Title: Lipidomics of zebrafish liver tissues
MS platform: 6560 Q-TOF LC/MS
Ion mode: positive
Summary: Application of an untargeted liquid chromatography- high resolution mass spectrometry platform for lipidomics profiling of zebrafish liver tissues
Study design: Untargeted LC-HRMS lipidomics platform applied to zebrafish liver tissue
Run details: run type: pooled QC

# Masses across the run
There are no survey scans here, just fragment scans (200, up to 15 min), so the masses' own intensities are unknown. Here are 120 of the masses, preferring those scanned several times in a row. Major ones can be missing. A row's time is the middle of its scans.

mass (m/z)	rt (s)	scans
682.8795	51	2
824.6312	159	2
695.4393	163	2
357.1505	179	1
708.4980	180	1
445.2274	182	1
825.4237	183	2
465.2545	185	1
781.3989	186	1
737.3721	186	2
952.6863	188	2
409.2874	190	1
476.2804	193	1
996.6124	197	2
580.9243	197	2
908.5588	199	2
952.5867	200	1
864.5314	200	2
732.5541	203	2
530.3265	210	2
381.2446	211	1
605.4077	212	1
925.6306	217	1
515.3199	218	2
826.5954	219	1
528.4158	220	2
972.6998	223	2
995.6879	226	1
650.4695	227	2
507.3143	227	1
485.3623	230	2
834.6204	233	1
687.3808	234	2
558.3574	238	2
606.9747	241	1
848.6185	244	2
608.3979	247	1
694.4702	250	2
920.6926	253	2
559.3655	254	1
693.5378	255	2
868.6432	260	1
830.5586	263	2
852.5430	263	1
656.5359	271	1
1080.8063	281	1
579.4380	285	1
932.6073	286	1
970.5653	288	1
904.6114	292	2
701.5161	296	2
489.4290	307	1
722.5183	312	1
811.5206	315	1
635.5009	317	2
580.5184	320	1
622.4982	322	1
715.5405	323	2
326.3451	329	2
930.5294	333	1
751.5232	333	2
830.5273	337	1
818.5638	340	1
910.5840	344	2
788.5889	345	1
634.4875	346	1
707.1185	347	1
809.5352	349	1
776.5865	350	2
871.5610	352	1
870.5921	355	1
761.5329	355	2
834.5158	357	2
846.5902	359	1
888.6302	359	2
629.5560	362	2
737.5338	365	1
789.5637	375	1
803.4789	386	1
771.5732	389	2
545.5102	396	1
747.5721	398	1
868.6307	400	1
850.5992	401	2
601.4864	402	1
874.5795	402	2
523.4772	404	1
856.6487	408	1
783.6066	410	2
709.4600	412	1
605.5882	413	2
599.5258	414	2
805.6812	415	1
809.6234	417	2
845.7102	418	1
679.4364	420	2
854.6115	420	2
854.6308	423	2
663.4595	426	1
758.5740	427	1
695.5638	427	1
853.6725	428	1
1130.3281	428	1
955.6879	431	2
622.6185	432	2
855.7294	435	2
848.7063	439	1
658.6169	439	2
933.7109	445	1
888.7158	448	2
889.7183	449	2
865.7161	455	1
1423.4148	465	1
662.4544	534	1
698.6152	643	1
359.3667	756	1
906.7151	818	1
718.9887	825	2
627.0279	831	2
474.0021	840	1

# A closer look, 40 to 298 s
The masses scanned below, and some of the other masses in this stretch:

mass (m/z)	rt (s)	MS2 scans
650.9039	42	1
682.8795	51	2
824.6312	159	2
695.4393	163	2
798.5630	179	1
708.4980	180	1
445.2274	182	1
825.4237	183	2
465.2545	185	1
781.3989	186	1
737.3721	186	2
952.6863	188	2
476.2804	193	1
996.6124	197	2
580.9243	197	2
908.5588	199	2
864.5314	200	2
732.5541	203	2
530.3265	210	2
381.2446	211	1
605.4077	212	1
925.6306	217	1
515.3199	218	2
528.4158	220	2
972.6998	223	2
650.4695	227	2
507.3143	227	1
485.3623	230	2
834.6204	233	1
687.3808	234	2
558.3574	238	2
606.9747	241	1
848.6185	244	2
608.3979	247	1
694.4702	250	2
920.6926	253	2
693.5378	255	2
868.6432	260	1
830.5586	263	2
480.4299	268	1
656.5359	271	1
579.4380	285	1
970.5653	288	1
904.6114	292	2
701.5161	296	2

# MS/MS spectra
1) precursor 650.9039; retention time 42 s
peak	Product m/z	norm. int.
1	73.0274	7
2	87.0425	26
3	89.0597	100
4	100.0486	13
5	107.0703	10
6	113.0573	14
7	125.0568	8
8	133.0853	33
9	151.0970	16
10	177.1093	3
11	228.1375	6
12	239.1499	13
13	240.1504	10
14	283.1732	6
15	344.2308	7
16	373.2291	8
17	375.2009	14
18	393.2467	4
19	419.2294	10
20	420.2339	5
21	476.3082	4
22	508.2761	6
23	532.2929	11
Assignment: Fragments with one fitting formula: 107.0703 C4H11O3+, 89.0597 C4H9O2+, 73.0274 C3H5O2+. Possible markers: 89.0597 (polyethylene glycol unit). No confident formula. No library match.

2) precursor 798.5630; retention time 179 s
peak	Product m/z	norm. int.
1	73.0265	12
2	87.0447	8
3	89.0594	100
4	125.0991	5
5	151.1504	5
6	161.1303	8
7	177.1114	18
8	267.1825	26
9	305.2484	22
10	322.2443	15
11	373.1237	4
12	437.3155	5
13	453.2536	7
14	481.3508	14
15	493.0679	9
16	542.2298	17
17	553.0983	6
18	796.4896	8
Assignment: Fragments with one fitting formula: 89.0594 C4H9O2+, 87.0447 C4H7O2+. Possible markers: 89.0594 (polyethylene glycol unit). No confident formula. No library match.

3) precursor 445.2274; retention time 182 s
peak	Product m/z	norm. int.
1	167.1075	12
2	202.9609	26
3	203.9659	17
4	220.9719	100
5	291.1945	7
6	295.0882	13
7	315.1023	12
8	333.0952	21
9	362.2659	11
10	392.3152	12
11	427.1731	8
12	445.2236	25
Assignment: Tentatively Docusate, CCCCC(CC)COC(=O)CC(C(=O)OCC(CC)CCCC)S(=O)(=O)O (C20H38O7S, [M+Na]+).
Peaks: 445.2236 C20H38NaO7S+ (precursor); 333.0952 C12H22NaO7S+; 220.9719 C4H6NaO7S+; 202.9609 C4H4NaO6S+; 167.1075 C10H15O2+
Ranked candidates for C20H38O7S [M+Na]+: Docusate, CCCCC(CC)COC(=O)CC(C(=O)OCC(CC)CCCC)S(=O)(=O)O 61%; not listed 39%

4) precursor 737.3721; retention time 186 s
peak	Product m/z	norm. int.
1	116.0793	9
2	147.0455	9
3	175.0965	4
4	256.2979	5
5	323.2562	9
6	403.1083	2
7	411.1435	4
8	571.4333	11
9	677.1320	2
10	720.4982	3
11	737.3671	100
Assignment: No confident formula. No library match.

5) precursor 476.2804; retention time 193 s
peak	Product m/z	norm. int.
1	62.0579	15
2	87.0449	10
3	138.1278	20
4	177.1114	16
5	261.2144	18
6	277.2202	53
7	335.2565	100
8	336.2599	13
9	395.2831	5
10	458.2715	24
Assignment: Level 3: LPE 18:3 | C23H42NO7P | [M+H]+. The chain is known only by its carbons and double bonds.
Peaks: 335.2565 C21H35O3+; 177.1114 C8H17O4+; 138.1278 C9H16N+; 87.0449 C4H7O2+

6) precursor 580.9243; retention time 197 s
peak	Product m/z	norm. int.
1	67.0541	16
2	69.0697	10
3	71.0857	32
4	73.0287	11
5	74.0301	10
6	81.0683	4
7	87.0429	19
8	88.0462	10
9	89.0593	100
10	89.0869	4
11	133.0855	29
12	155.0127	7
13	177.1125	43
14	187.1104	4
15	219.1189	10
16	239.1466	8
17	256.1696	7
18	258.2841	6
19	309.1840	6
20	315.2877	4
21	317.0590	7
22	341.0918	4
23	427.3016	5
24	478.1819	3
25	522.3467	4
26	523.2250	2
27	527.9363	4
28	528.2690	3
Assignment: Fragments with one fitting formula: 89.0593 C4H9O2+, 73.0287 C3H5O2+, 71.0857 C5H11+, 69.0697 C5H9+, 67.0541 C5H7+. Possible markers: 89.0593 (polyethylene glycol unit). No confident formula. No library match.

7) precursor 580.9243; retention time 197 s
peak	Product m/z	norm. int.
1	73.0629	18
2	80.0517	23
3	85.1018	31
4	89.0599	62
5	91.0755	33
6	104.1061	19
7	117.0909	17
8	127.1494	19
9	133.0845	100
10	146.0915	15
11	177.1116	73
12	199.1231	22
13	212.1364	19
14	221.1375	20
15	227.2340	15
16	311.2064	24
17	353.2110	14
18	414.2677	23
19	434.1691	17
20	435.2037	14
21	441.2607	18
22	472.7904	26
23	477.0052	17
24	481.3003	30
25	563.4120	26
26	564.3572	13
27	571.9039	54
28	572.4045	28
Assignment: Fragments with one fitting formula: 146.0915 C5H12N3O2+, 104.1061 C5H14NO+, 91.0755 C4H11O2+, 89.0599 C4H9O2+, 85.1018 C6H13+. Possible markers: 104.1061 (choline), 89.0599 (polyethylene glycol unit). No confident formula. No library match.

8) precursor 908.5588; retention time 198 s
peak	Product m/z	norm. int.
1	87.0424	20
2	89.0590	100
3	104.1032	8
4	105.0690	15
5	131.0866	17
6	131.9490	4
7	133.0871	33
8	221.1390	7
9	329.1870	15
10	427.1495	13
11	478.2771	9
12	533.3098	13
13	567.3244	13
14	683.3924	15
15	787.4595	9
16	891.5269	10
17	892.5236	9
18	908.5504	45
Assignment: Fragments with one fitting formula: 105.0690 C8H9+, 89.0590 C4H9O2+. Possible markers: 89.0590 (polyethylene glycol unit). No confident formula. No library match.

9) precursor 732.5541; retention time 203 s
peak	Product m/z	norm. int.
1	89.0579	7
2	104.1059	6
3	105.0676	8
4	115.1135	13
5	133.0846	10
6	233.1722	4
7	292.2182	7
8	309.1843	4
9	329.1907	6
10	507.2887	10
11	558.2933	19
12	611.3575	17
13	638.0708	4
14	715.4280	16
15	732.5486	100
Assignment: Composition C36H78NO13+; not identified further. A better scan would help confirm this.

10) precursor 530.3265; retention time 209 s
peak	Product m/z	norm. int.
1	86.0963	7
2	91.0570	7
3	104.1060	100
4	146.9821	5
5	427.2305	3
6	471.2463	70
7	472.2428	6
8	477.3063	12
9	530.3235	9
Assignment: Tentatively the lipid LPC 17:1 (C25H50NO7P, [M+Na]+).
Peaks: 530.3235 C25H50NNaO7P+ (precursor); 472.2428 C21H40NNaO7P+ loss of C4H10; 471.2463 C22H41NaO7P+ loss of C3H9N; 146.9821 C2H5NaO4P+; 104.1060 C5H14NO+; 86.0963 C5H12N+

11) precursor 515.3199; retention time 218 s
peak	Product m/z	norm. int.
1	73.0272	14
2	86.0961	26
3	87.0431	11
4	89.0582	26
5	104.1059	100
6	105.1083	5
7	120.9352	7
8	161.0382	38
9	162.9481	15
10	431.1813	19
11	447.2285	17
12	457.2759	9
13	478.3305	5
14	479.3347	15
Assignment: Fragments with one fitting formula: 104.1059 C5H14NO+, 87.0431 C4H7O2+, 86.0961 C5H12N+. Possible markers: 104.1059 (choline), 86.0961 (leucine or isoleucine immonium). No confident formula. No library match.

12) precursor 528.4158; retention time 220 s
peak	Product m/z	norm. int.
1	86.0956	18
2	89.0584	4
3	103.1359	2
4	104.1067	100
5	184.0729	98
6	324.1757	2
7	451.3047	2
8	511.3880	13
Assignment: Fragments with one fitting formula: 104.1067 C5H14NO+, 86.0956 C5H12N+. Possible markers: 104.1067 (choline). No confident formula. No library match.

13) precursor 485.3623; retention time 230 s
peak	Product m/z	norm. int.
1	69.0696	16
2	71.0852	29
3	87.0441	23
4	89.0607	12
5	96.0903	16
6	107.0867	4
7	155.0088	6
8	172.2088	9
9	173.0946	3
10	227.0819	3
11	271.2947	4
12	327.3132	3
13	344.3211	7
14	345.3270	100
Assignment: Tentative composition C26H49N2O6+.
Peaks: 345.3270 C23H41N2+; 155.0088 C5H3N2O4+; 87.0441 C4H7O2+; 71.0852 C5H11+; 69.0696 C5H9+

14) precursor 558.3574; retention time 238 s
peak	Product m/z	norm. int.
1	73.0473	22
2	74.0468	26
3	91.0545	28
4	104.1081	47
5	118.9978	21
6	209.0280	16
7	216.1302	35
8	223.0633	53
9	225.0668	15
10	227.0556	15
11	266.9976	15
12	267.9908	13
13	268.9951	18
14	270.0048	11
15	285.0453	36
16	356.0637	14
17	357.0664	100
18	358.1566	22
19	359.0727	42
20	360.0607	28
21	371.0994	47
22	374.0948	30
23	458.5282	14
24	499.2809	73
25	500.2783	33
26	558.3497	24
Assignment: Likely formula C27H54NO7P ([M+Na]+, ion C27H54NNaO7P+).

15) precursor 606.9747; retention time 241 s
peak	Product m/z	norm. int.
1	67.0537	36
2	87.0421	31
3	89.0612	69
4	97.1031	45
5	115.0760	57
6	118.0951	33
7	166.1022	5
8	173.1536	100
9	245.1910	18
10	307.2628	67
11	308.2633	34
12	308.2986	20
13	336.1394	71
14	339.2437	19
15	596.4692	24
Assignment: Fragments with one fitting formula: 115.0760 C6H11O2+, 67.0537 C5H7+. No confident formula. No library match.

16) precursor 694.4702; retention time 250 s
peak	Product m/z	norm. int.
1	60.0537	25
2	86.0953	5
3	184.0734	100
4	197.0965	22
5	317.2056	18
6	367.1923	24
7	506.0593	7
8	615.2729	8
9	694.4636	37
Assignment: Tentative composition C35H69NO10P+.
Peaks: 694.4636 C35H69NO10P+ (precursor); 197.0965 C14H13O+; 184.0734 C5H15NO4P+; 86.0953 C5H12N+

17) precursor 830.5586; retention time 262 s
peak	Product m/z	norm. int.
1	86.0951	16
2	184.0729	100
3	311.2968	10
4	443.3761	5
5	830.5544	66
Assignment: Likely formula C44H80NO11P ([M+H]+, ion C44H81NO11P+).
Peaks: 830.5544 C44H81NO11P+ (precursor); 184.0729 C5H15NO4P+
Ranked candidates: p-isopge2-pc, CCCCCCCCCCCCCCCC(=O)OCC(COP(=O)([O-])OCC[N+](C)(C)C)OC(=O)CCCC=CCC1C(=O)CC(O)C1C=CC(O)CCCCC as [M+H]+ 23%; CCCCCC=CCC1C(O)CC(=O)C1CC1OC1CCCC(=O)OC(COC(=O)CCCCCCCCCCCCCCC)COP(=O)([O-])OCC[N+](C)(C)C as [M+H]+ 9%; CCCCCCCCCCCCCCCC(=O)OCC(COP(=O)([O-])OCC[N+](C)(C)C)OC(=O)CCCC=CCC1C2CC(OO2)C1C=CC(O)CCCCC as [M+H]+ 4%; CCCCCCCCCCCCCCCC(=O)OCC(COP(=O)([O-])OCC[N+](C)(C)C)OC(=O)CCCC=CCC1C(O)CC(O)OC1C=CC(O)CCCCC as [M+H-H2O]+ 3%; not listed 61%

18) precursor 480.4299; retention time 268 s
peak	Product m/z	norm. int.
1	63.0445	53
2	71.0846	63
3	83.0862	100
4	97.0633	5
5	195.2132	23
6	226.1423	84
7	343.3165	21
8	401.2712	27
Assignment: Fragments with one fitting formula: 83.0862 C6H11+, 71.0846 C5H11+, 63.0445 C2H7O2+. No confident formula. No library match.

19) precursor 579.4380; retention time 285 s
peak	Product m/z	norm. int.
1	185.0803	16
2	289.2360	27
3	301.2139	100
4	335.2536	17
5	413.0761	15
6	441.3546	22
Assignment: Formula candidates: C33H59N2O6+, score 0.09. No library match.

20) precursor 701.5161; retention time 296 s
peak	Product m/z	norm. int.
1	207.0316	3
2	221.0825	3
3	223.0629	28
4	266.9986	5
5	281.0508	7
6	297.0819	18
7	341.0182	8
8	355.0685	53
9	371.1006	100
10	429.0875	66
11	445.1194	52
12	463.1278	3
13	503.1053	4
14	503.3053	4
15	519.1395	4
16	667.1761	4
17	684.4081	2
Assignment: Likely siloxane background ion.

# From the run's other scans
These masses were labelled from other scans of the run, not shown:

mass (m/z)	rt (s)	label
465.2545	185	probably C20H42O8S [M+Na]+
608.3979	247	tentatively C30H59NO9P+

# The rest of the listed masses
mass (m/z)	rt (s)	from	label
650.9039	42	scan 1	unknown
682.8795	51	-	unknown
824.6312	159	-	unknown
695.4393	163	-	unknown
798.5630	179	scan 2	unknown
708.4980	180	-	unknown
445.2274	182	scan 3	tentatively Docusate, C20H38O7S [M+Na]+, usually a lab contaminant
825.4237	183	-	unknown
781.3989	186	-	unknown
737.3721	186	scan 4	unknown
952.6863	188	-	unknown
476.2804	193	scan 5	LPE 18:3, C23H42NO7P [M+H]+
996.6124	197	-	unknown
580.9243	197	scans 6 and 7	unknown
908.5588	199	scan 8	unknown
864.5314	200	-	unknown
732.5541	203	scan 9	probably C36H78NO13+
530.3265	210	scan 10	tentatively LPC 17:1, C25H50NO7P [M+Na]+, often an added standard
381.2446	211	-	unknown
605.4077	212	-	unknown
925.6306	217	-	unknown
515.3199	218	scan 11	unknown
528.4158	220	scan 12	unknown
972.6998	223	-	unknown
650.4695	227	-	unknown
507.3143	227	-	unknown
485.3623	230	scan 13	tentatively C26H49N2O6+
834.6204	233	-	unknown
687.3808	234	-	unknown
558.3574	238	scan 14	probably C27H54NO7P [M+Na]+
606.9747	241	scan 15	unknown
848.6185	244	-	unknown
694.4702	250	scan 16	tentatively C35H69NO10P+
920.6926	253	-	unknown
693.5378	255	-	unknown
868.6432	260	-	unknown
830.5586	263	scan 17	probably C44H80NO11P [M+H]+
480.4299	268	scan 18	unknown
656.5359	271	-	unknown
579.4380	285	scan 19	unknown
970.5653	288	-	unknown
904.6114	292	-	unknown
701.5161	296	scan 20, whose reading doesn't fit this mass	unknown